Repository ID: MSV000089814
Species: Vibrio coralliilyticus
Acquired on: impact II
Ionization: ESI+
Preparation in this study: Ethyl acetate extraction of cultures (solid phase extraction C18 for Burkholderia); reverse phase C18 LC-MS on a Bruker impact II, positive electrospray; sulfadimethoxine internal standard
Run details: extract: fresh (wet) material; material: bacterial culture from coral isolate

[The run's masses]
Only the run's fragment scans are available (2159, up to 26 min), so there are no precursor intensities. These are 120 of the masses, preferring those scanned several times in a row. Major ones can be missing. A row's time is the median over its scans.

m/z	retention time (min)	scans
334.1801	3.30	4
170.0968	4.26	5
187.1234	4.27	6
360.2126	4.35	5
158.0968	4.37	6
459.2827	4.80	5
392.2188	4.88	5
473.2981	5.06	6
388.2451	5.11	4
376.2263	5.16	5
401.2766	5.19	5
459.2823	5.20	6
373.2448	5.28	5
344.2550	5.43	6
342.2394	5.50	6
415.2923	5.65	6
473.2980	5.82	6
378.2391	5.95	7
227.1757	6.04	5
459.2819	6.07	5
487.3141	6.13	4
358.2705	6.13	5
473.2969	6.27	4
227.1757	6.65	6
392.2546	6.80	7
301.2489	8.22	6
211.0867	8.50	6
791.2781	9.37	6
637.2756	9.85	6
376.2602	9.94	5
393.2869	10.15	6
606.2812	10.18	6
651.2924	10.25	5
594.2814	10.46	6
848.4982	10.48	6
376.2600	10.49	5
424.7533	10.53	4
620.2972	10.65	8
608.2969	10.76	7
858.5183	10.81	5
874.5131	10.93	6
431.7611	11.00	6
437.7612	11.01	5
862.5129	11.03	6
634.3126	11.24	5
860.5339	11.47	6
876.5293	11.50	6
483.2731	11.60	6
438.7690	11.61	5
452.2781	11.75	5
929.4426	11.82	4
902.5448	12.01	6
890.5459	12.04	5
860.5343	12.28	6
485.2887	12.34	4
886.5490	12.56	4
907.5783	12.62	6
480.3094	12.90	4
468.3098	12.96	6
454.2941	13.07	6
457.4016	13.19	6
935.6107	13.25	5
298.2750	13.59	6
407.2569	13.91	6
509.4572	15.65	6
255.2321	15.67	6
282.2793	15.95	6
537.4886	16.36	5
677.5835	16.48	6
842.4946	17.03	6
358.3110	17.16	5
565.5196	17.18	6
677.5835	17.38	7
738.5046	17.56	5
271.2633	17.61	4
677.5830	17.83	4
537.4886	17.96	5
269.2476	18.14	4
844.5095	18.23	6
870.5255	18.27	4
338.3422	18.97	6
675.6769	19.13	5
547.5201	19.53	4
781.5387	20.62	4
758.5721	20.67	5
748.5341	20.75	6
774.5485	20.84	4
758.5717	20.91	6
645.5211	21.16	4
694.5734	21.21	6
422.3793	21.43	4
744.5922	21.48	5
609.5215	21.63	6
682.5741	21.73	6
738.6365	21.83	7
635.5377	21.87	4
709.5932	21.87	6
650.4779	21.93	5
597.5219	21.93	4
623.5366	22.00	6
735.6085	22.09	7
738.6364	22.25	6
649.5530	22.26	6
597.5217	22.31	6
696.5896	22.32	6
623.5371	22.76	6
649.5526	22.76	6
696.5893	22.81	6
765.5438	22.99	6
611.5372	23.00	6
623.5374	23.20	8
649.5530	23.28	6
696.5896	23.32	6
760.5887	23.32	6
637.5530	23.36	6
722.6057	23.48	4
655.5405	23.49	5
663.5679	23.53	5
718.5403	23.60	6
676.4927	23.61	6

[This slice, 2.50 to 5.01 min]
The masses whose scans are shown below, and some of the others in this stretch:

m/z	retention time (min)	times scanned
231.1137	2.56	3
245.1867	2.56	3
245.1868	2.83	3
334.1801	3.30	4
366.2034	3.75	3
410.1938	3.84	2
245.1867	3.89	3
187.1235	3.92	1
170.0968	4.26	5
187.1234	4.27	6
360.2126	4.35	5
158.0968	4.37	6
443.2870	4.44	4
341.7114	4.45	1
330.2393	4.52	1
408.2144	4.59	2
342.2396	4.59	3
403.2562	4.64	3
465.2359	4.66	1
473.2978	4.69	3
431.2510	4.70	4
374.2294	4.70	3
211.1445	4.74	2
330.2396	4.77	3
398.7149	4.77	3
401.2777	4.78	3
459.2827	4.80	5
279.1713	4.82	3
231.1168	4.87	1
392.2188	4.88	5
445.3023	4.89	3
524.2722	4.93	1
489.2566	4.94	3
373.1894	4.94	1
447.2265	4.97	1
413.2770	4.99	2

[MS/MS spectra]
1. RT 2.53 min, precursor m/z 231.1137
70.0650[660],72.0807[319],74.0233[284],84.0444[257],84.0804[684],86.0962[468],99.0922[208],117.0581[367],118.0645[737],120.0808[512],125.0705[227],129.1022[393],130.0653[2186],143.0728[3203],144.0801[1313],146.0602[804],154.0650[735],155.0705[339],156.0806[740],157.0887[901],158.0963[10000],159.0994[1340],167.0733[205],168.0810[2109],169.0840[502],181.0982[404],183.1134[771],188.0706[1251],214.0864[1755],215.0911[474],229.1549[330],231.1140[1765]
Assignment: [M+H]+ of Tetrahydroharman-3-carboxylic acid (C13H14N2O2); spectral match. CC1NC(C(=O)O)Cc2c1[nH]c1ccccc21. (Alkaloids and derivatives / Harmala alkaloids).
Annotated peaks: m/z 74.0233 C2H4NO2+ (loss of C11H11N); m/z 118.0645 C8H8N+ (loss of C5H7NO2); m/z 130.0653 C9H8N+ indolylmethyl (quinolinium); m/z 143.0728 C10H9N+•; m/z 144.0801 C10H10N+ (loss of C3H5NO2); m/z 146.0602 C9H8NO+ (loss of C4H7NO); m/z 154.0650 C11H8N+ (loss of C2H7NO2); m/z 156.0806 C11H10N+ (loss of C2H5NO2); m/z 158.0963 C11H12N+ (loss of C2H3NO2); m/z 168.0810 C12H10N+ (loss of CH5NO2); m/z 188.0706 C11H10NO2+ (loss of C2H5N); m/z 214.0864 C13H12NO2+ (loss of NH3); m/z 231.1140 C13H15N2O2+ precursor

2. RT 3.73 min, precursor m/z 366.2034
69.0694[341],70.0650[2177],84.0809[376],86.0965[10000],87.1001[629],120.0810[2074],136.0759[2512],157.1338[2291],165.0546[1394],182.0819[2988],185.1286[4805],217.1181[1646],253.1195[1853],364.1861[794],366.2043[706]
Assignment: Ion C18H28N3O5+, likely [M+H]+ of C18H27N3O5; structure open. (p = 0.97). Class: Polypeptides.
Annotated peaks: m/z 70.0650 C4H8N+; m/z 86.0965 C5H12N+; m/z 120.0810 C8H10N+; m/z 136.0759 C8H10NO+; m/z 157.1338 C8H17N2O+; m/z 165.0546 C9H9O3+; m/z 182.0819 C9H12NO3+ (loss of C9H16N2O2); m/z 185.1286 C9H17N2O2+ (loss of C9H11NO3); m/z 217.1181 C9H17N2O4+ (loss of C9H11NO); m/z 253.1195 C12H17N2O4+ (loss of C6H11NO); m/z 366.2043 C18H28N3O5+ precursor
Structure candidates for C18H27N3O5 [M+H]+, most likely first: Ile-Ala-Tyr, CCC(C)C(N)C(=O)NC(C)C(=O)NC(Cc1ccc(O)cc1)C(=O)O: 0.17; Ala-Ile-Tyr, CCC(C)C(NC(=O)C(C)N)C(=O)NC(Cc1ccc(O)cc1)C(=O)O: 0.10; Leu-Ala-Tyr, CC(C)CC(N)C(=O)NC(C)C(=O)NC(Cc1ccc(O)cc1)C(=O)O: 0.06; something else: 0.67

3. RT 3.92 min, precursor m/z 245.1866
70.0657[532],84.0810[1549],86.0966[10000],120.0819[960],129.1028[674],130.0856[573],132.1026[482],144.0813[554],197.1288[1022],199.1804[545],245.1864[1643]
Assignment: Likely H-Ile-Leu-OH, CCC(C)C(N)C(=O)NC(CC(C)C)C(=O)O or a close isomer (C12H24N2O3, [M+H]+). (p = 0.77). Class: Carboxylic acids and derivatives.
Annotated peaks: m/z 70.0657 C4H8N+ (loss of C8H17NO3); m/z 84.0810 C5H10N+ (loss of C7H15NO3); m/z 86.0966 C5H12N+ (loss of C7H13NO3); m/z 129.1028 C6H13N2O+ (loss of C6H12O2); m/z 130.0856 C6H12NO2+ (loss of C6H13NO); m/z 132.1026 C6H14NO2+ (loss of C6H11NO); m/z 197.1288 C10H17N2O2+; m/z 199.1804 C11H23N2O+ (loss of CH2O2); m/z 245.1864 C12H25N2O3+ precursor

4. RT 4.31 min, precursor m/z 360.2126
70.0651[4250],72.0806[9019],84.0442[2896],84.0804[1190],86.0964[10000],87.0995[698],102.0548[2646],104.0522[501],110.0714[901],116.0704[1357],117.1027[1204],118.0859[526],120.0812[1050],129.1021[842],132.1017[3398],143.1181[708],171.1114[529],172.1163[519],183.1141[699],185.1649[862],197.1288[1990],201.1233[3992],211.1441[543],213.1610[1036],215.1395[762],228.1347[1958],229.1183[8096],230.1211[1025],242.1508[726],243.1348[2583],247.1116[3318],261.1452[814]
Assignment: Ion C16H30N3O6+, likely [M+H]+ of C16H29N3O6; structure open. (p = 0.98).
Annotated peaks: m/z 70.0651 C4H8N+; m/z 72.0806 C4H10N+; m/z 84.0442 C4H6NO+; m/z 84.0804 C5H10N+; m/z 86.0964 C5H12N+; m/z 102.0548 C4H8NO2+; m/z 110.0714 C5H8N3+; m/z 116.0704 C5H10NO2+; m/z 117.1027 C5H13N2O+; m/z 118.0859 C5H12NO2+; m/z 120.0812 C8H10N+; m/z 129.1021 C6H13N2O+; m/z 132.1017 C6H14NO2+; m/z 143.1181 C7H15N2O+; m/z 185.1649 C10H21N2O+ (loss of C6H9NO5); m/z 197.1288 C10H17N2O2+ (loss of C6H13NO4); m/z 201.1233 C9H17N2O3+ (loss of C7H13NO3); m/z 211.1441 C11H19N2O2+ (loss of C5H11NO4); m/z 215.1395 C10H19N2O3+ (loss of C6H11NO3); m/z 228.1347 C10H18N3O3+ (loss of C6H12O3); m/z 229.1183 C10H17N2O4+ (loss of C6H13NO2); m/z 243.1348 C11H19N2O4+ (loss of C5H11NO2); m/z 261.1452 C11H21N2O5+ (loss of C5H9NO)
Structure candidates for C16H29N3O6 [M+H]+, most likely first: Val-Glu-Ile, CCC(C)C(NC(=O)C(CCC(=O)O)NC(=O)C(N)C(C)C)C(=O)O: 0.07; Glu-Val-Ile, CCC(C)C(NC(=O)C(NC(=O)C(N)CCC(=O)O)C(C)C)C(=O)O: 0.03; something else: 0.90

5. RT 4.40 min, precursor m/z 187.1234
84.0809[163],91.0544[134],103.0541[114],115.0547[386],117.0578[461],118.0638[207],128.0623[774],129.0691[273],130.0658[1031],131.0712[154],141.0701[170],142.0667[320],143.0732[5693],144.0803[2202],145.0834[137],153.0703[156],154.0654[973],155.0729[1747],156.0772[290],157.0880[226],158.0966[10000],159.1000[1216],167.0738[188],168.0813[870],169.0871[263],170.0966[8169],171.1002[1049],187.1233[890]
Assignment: [M+H]+ of C12H14N2; best candidate, uncertain: Tetrahydroharman, CC1NCCc2c1[nH]c1ccccc21. (p = 0.63).
Annotated peaks: m/z 130.0658 C9H8N+ (loss of C3H7N); m/z 143.0732 C10H9N+•; m/z 144.0803 C10H10N+ (loss of C2H5N); m/z 155.0729 C11H9N+•; m/z 158.0966 C11H12N+ (loss of CH3N); m/z 170.0966 C12H12N+ (loss of NH3); m/z 187.1233 C12H15N2+ precursor
Structure candidates for C12H14N2 [M+H]+, most likely first: Tetrahydroharman, CC1NCCc2c1[nH]c1ccccc21: 0.63; 1-methyl-2,3,4,5-tetrahydro-1H-pyrido[4,3-b]indole, CC1NCCc2[nH]c3ccccc3c21: 0.06; something else: 0.31

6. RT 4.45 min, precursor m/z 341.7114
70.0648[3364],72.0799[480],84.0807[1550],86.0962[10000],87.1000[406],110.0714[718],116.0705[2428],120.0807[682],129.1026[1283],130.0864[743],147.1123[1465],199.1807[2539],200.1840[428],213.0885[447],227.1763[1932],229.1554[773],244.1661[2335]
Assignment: Fragments with one fitting formula: 130.0864 C6H12NO2+, 129.1026 C6H13N2O+, 120.0807 C8H10N+, 116.0705 C5H10NO2+, 86.0962 C5H12N+, 84.0807 C5H10N+, 70.0648 C4H8N+. Often a marker: 86.0962 (leucine or isoleucine immonium), 84.0807 (lysine or pipecolate immonium), 70.0648 (proline immonium); isomers are possible. No formula scored well. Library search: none.

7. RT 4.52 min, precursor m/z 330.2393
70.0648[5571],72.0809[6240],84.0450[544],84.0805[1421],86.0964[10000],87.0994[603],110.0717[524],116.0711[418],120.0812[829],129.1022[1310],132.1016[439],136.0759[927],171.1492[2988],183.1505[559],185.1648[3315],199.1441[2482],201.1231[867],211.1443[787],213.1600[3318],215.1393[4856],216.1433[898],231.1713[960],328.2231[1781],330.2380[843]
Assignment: Ion C16H32N3O4+, likely [M+H]+ of C16H31N3O4; structure open. (p = 0.97).
Annotated peaks: m/z 70.0648 C4H8N+; m/z 72.0809 C4H10N+; m/z 84.0450 C4H6NO+; m/z 84.0805 C5H10N+; m/z 86.0964 C5H12N+; m/z 110.0717 C5H8N3+; m/z 116.0711 C5H10NO2+; m/z 120.0812 C8H10N+; m/z 129.1022 C6H13N2O+; m/z 132.1016 C6H14NO2+ (loss of C10H18N2O2); m/z 136.0759 C8H10NO+; m/z 171.1492 C9H19N2O+ (loss of C7H13NO3); m/z 185.1648 C10H21N2O+ (loss of C6H11NO3); m/z 199.1441 C10H19N2O2+ (loss of C6H13NO2); m/z 201.1231 C9H17N2O3+ (loss of C7H15NO); m/z 211.1443 C11H19N2O2+ (loss of C5H13NO2); m/z 213.1600 C11H21N2O2+ (loss of C5H11NO2); m/z 215.1393 C10H19N2O3+ (loss of C6H13NO); m/z 231.1713 C11H23N2O3+ (loss of C5H9NO); m/z 330.2380 C16H32N3O4+ precursor
Structure candidates for C16H31N3O4 [M+H]+, most likely first: Val-Val-Ile, CCC(C)C(NC(=O)C(NC(=O)C(N)C(C)C)C(C)C)C(=O)O: 0.11; something else: 0.89

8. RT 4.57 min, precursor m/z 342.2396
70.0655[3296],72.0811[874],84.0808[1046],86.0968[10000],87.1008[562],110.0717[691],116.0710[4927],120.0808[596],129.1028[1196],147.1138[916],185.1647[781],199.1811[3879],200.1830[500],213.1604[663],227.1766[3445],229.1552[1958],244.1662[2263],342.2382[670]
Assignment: [M+H]+ of C17H31N3O4; a weak lead is Ile-Ile-Pro, CCC(C)C(N)C(=O)NC(C(=O)N1CCCC1C(=O)O)C(C)CC or something close to it. (p = 0.52). Class: Carboxylic acids and derivatives.
Annotated peaks: m/z 70.0655 C4H8N+; m/z 72.0811 C4H10N+; m/z 84.0808 C5H10N+; m/z 86.0968 C5H12N+; m/z 110.0717 C5H8N3+; m/z 116.0710 C5H10NO2+; m/z 120.0808 C8H10N+; m/z 129.1028 C6H13N2O+; m/z 185.1647 C10H21N2O+ (loss of C7H11NO3); m/z 199.1811 C11H23N2O+ (loss of C6H9NO3); m/z 213.1604 C11H21N2O2+ (loss of C6H11NO2); m/z 227.1766 C12H23N2O2+ (loss of C5H9NO2); m/z 229.1552 C11H21N2O3+ (loss of C6H11NO); m/z 244.1662 C11H22N3O3+ (loss of C6H10O); m/z 342.2382 C17H32N3O4+ precursor
Structure candidates for C17H31N3O4 [M+H]+, most likely first: Ile-Ile-Pro, CCC(C)C(N)C(=O)NC(C(=O)N1CCCC1C(=O)O)C(C)CC: 0.25; Ile-Leu-Pro, CCC(C)C(N)C(=O)NC(CC(C)C)C(=O)N1CCCC1C(=O)O: 0.08; Leu-Ile-Pro, CCC(C)C(NC(=O)C(N)CC(C)C)C(=O)N1CCCC1C(=O)O: 0.05; Leu-Leu-Pro, CC(C)CC(N)C(=O)NC(CC(C)C)C(=O)N1CCCC1C(=O)O: 0.05; something else: 0.57

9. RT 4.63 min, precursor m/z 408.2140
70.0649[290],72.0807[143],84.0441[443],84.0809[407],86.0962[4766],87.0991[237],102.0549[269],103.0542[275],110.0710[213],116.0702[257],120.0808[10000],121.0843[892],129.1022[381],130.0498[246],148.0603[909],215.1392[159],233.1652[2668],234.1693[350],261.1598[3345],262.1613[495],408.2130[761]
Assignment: Ion C20H30N3O6+, likely [M+H]+ of C20H29N3O6; structure open. (p = 0.98). Class: Polypeptides.
Annotated peaks: m/z 84.0441 C4H6NO+; m/z 84.0809 C5H10N+; m/z 86.0962 C5H12N+; m/z 120.0808 C8H10N+; m/z 148.0603 C5H10NO4+; m/z 233.1652 C14H21N2O+ (loss of C6H9NO5); m/z 261.1598 C15H21N2O2+ (loss of C5H9NO4); m/z 408.2130 C20H30N3O6+ precursor
Structure candidates for C20H29N3O6 [M+H]+, most likely first: Leu-Phe-Glu, CC(C)CC(N)C(=O)NC(Cc1ccccc1)C(=O)NC(CCC(=O)O)C(=O)O: 0.28; Ile-Phe-Glu, CCC(C)C(N)C(=O)NC(Cc1ccccc1)C(=O)NC(CCC(=O)O)C(=O)O: 0.17; something else: 0.55

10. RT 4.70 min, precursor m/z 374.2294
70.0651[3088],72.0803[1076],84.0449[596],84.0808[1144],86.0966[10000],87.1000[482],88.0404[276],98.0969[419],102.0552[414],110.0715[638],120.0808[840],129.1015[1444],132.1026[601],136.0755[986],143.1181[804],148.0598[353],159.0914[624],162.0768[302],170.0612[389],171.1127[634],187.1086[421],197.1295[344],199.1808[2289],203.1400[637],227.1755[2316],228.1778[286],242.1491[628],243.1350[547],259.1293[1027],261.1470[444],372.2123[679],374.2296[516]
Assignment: [M+H]+ of C17H31N3O6; a weak lead is Ile-Ile-Glu, CCC(C)C(N)C(=O)NC(C(=O)NC(CCC(=O)O)C(=O)O)C(C)CC or something close to it. (p = 0.51).
Annotated peaks: m/z 70.0651 C4H8N+; m/z 72.0803 C4H10N+; m/z 84.0449 C4H6NO+; m/z 84.0808 C5H10N+; m/z 86.0966 C5H12N+; m/z 98.0969 C6H12N+; m/z 102.0552 C4H8NO2+; m/z 110.0715 C5H8N3+; m/z 120.0808 C8H10N+; m/z 129.1015 C6H13N2O+; m/z 132.1026 C6H14NO2+; m/z 136.0755 C8H10NO+; m/z 143.1181 C7H15N2O+; m/z 159.0914 C10H11N2+; m/z 171.1127 C8H15N2O2+; m/z 187.1086 C8H15N2O3+ (loss of C9H17NO3); m/z 199.1808 C11H23N2O+ (loss of C6H9NO5); m/z 203.1400 C9H19N2O3+ (loss of C8H13NO3); m/z 227.1755 C12H23N2O2+ (loss of C5H9NO4); m/z 242.1491 C11H20N3O3+ (loss of C6H12O3); m/z 243.1350 C11H19N2O4+ (loss of C6H13NO2); m/z 259.1293 C11H19N2O5+ (loss of C6H13NO); m/z 374.2296 C17H32N3O6+ precursor
Structure candidates for C17H31N3O6 [M+H]+, most likely first: Ile-Ile-Glu, CCC(C)C(N)C(=O)NC(C(=O)NC(CCC(=O)O)C(=O)O)C(C)CC: 0.14; Leu-Leu-Glu, CC(C)CC(N)C(=O)NC(CC(C)C)C(=O)NC(CCC(=O)O)C(=O)O: 0.10; Ile-Leu-Glu, CCC(C)C(N)C(=O)NC(CC(C)C)C(=O)NC(CCC(=O)O)C(=O)O: 0.07; Leu-Ile-Glu, CCC(C)C(NC(=O)C(N)CC(C)C)C(=O)NC(CCC(=O)O)C(=O)O: 0.05; something else: 0.64

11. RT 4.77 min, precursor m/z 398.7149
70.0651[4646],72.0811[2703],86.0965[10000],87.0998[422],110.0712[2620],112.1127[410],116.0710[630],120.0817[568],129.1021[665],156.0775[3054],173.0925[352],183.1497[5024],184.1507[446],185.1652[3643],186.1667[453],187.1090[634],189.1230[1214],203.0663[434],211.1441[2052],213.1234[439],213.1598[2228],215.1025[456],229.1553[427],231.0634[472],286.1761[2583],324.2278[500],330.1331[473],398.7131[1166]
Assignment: Fragments with one fitting formula: 116.0710 C5H10NO2+, 86.0965 C5H12N+, 72.0811 C4H10N+, 70.0651 C4H8N+. Often a marker: 86.0965 (leucine or isoleucine immonium), 70.0651 (proline immonium); isomers are possible. No formula scored well. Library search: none.

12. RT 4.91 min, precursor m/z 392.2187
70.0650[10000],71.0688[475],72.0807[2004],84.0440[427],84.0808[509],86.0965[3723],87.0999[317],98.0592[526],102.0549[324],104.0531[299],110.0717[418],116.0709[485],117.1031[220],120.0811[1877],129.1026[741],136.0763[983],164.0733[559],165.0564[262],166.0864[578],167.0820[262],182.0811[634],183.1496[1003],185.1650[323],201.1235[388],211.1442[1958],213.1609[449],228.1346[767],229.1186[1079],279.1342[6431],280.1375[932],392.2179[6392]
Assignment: [M+H]+ of C20H29N3O5; a weak lead is Ile-Pro-Tyr, CCC(C)C(N)C(=O)N1CCCC1C(=O)NC(Cc1ccc(O)cc1)C(=O)O or something close to it. (p = 0.52). Class: Carboxylic acids and derivatives.
Annotated peaks: m/z 70.0650 C4H8N+; m/z 72.0807 C4H10N+; m/z 84.0440 C4H6NO+; m/z 84.0808 C5H10N+; m/z 86.0965 C5H12N+; m/z 98.0592 C5H8NO+; m/z 110.0717 C5H8N3+; m/z 116.0709 C5H10NO2+; m/z 120.0811 C8H10N+; m/z 129.1026 C6H13N2O+; m/z 136.0763 C8H10NO+; m/z 166.0864 C9H12NO2+; m/z 182.0811 C9H12NO3+; m/z 183.1496 C10H19N2O+; m/z 211.1442 C11H19N2O2+ (loss of C9H11NO3); m/z 228.1346 C10H18N3O3+ (loss of C10H12O2); m/z 229.1186 C10H17N2O4+ (loss of C10H13NO); m/z 279.1342 C14H19N2O4+ (loss of C6H11NO); m/z 392.2179 C20H30N3O5+ precursor
Structure candidates for C20H29N3O5 [M+H]+, most likely first: Ile-Pro-Tyr, CCC(C)C(N)C(=O)N1CCCC1C(=O)NC(Cc1ccc(O)cc1)C(=O)O: 0.29; Leu-Pro-Tyr, CC(C)CC(N)C(=O)N1CCCC1C(=O)NC(Cc1ccc(O)cc1)C(=O)O: 0.15; something else: 0.56

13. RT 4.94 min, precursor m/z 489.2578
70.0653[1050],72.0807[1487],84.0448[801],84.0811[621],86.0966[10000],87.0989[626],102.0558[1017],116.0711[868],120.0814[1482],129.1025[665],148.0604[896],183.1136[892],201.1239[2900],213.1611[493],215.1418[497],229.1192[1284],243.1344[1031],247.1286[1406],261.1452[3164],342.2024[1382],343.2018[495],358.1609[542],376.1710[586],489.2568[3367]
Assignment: Ion C21H37N4O9+, likely [M+H]+ of C21H36N4O9; structure open. A better scan would help confirm this. (p = 0.74).
Annotated peaks: m/z 70.0653 C4H8N+; m/z 72.0807 C4H10N+; m/z 84.0448 C4H6NO+; m/z 84.0811 C5H10N+; m/z 86.0966 C5H12N+; m/z 102.0558 C4H8NO2+; m/z 116.0711 C5H10NO2+; m/z 120.0814 C8H10N+; m/z 129.1025 C6H13N2O+; m/z 148.0604 C5H10NO4+; m/z 183.1136 C9H15N2O2+; m/z 201.1239 C9H17N2O3+; m/z 229.1192 C10H17N2O4+; m/z 243.1344 C11H19N2O4+; m/z 247.1286 C10H19N2O5+; m/z 261.1452 C11H21N2O5+; m/z 342.2024 C16H28N3O5+ (loss of C5H9NO4); m/z 343.2018 C20H27N2O3+; m/z 358.1609 C15H24N3O7+ (loss of C6H13NO2); m/z 376.1710 C15H26N3O8+ (loss of C6H11NO); m/z 489.2568 C21H37N4O9+ precursor

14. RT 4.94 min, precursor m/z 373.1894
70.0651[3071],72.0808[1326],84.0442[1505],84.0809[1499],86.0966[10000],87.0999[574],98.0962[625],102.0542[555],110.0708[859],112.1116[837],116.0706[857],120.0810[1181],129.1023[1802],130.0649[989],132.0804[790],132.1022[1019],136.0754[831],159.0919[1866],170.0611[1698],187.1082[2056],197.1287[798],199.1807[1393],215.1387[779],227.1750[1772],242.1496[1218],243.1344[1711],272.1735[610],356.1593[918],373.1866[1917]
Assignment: Fragments with one fitting formula: 132.1022 C6H14NO2+, 132.0804 C9H10N+, 130.0649 C9H8N+, 120.0810 C8H10N+, 116.0706 C5H10NO2+, 112.1116 C7H14N+, 110.0708 C5H8N3+, 102.0542 C4H8NO2+, 98.0962 C6H12N+, 86.0966 C5H12N+, 84.0809 C5H10N+, 84.0442 C4H6NO+, 72.0808 C4H10N+, 70.0651 C4H8N+. Often a marker: 86.0966 (leucine or isoleucine immonium), 84.0442 (glutamate or glutamine fragment), 70.0651 (proline immonium); isomers are possible. Tentative formulas, best first: C19H25N4O4+ 0.21; C16H29N4O4S+ 0.18. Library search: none.

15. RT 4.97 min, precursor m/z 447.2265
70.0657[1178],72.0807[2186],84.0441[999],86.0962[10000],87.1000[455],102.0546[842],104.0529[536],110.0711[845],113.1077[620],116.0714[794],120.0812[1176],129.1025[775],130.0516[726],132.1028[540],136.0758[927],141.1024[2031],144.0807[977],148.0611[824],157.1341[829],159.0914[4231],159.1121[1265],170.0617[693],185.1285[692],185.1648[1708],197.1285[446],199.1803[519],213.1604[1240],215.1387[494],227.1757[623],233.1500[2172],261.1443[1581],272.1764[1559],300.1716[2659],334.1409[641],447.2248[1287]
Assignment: Tentative composition C22H31N4O6+. This spectrum alone may not be enough to confirm it. (p = 0.60).
Annotated peaks: m/z 70.0657 C4H8N+; m/z 72.0807 C4H10N+; m/z 84.0441 C4H6NO+; m/z 86.0962 C5H12N+; m/z 102.0546 C4H8NO2+; m/z 110.0711 C5H8N3+; m/z 113.1077 C6H13N2+; m/z 116.0714 C5H10NO2+; m/z 120.0812 C8H10N+; m/z 129.1025 C6H13N2O+; m/z 132.1028 C6H14NO2+; m/z 136.0758 C8H10NO+; m/z 141.1024 C7H13N2O+; m/z 144.0807 C10H10N+; m/z 148.0611 C5H10NO4+; m/z 157.1341 C8H17N2O+; m/z 159.0914 C10H11N2+; m/z 159.1121 C7H15N2O2+; m/z 185.1285 C9H17N2O2+; m/z 185.1648 C10H21N2O+; m/z 197.1285 C10H17N2O2+; m/z 199.1803 C11H23N2O+; m/z 213.1604 C11H21N2O2+; m/z 215.1387 C10H19N2O3+; m/z 227.1757 C12H23N2O2+; m/z 233.1500 C10H21N2O4+; m/z 261.1443 C11H21N2O5+ (loss of C11H10N2O); m/z 272.1764 C16H22N3O+ (loss of C6H9NO5); m/z 447.2248 C22H31N4O6+ precursor

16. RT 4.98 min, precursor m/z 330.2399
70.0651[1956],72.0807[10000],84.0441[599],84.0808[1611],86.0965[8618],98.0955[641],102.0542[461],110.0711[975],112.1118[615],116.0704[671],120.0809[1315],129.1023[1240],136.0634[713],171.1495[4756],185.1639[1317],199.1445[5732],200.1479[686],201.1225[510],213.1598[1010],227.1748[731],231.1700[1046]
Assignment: Ion C16H32N3O4+, likely [M+H]+ of C16H31N3O4; structure open. (p = 0.95).
Annotated peaks: m/z 70.0651 C4H8N+; m/z 72.0807 C4H10N+; m/z 84.0441 C4H6NO+; m/z 84.0808 C5H10N+; m/z 86.0965 C5H12N+; m/z 98.0955 C6H12N+; m/z 102.0542 C4H8NO2+; m/z 110.0711 C5H8N3+; m/z 112.1118 C7H14N+; m/z 116.0704 C5H10NO2+; m/z 120.0809 C8H10N+; m/z 129.1023 C6H13N2O+; m/z 171.1495 C9H19N2O+ (loss of C7H13NO3); m/z 185.1639 C10H21N2O+ (loss of C6H11NO3); m/z 199.1445 C10H19N2O2+ (loss of C6H13NO2); m/z 201.1225 C9H17N2O3+ (loss of C7H15NO); m/z 213.1598 C11H21N2O2+ (loss of C5H11NO2); m/z 227.1748 C12H23N2O2+ (loss of C4H9NO2); m/z 231.1700 C11H23N2O3+ (loss of C5H9NO)
Structure candidates for C16H31N3O4 [M+H]+, most likely first: Val-Val-Leu, CC(C)CC(NC(=O)C(NC(=O)C(N)C(C)C)C(C)C)C(=O)O: 0.29; Val-Val-Ile, CCC(C)C(NC(=O)C(NC(=O)C(N)C(C)C)C(C)C)C(=O)O: 0.18; something else: 0.53

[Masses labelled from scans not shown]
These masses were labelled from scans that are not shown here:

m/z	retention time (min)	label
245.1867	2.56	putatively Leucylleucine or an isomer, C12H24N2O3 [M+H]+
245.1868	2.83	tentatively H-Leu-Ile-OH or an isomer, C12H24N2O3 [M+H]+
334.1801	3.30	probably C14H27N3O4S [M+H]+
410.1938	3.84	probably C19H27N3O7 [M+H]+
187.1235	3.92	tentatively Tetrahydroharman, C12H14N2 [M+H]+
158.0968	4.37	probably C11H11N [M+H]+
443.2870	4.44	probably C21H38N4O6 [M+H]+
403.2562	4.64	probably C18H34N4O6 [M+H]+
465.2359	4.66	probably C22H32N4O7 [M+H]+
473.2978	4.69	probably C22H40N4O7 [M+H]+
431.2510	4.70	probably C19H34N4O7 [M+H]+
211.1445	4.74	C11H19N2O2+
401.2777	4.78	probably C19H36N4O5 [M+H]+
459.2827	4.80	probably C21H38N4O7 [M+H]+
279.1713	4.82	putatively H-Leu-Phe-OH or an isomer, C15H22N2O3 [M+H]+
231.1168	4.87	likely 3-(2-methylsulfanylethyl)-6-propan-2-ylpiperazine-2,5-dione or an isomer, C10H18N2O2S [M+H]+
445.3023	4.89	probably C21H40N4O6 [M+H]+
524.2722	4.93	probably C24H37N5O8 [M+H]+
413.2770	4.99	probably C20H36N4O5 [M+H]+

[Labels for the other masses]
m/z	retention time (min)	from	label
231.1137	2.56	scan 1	putatively Tetrahydroharman-3-carboxylic acid, C13H14N2O2 [M+H]+
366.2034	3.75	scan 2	probably C18H27N3O5 [M+H]+
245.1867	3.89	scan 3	likely H-Ile-Leu-OH or an isomer, C12H24N2O3 [M+H]+
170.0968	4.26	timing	probably [M+H-NH3]+ of the molecule that gives 187.1234 (tentatively Tetrahydroharman)
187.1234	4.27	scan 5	tentatively Tetrahydroharman, C12H14N2 [M+H]+
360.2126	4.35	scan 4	probably C16H29N3O6 [M+H]+
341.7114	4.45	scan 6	not assigned
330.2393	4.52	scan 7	probably C16H31N3O4 [M+H]+
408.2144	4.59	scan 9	probably C20H29N3O6 [M+H]+
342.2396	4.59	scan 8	tentatively Ile-Ile-Pro or an isomer, C17H31N3O4 [M+H]+
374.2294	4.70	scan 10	tentatively Ile-Ile-Glu or an isomer, C17H31N3O6 [M+H]+
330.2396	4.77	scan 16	probably C16H31N3O4 [M+H]+
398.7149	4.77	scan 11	not assigned
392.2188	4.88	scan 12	tentatively Ile-Pro-Tyr or an isomer, C20H29N3O5 [M+H]+
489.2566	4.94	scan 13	probably C21H36N4O9 [M+H]+
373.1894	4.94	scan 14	not assigned
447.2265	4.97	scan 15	tentatively C22H31N4O6+

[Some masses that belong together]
- At 4.27 min, 2 masses probably come from one molecule, tentatively Tetrahydroharman (C12H14N2): 187.1234 [M+H]+ and 170.0968 [M+H-NH3]+.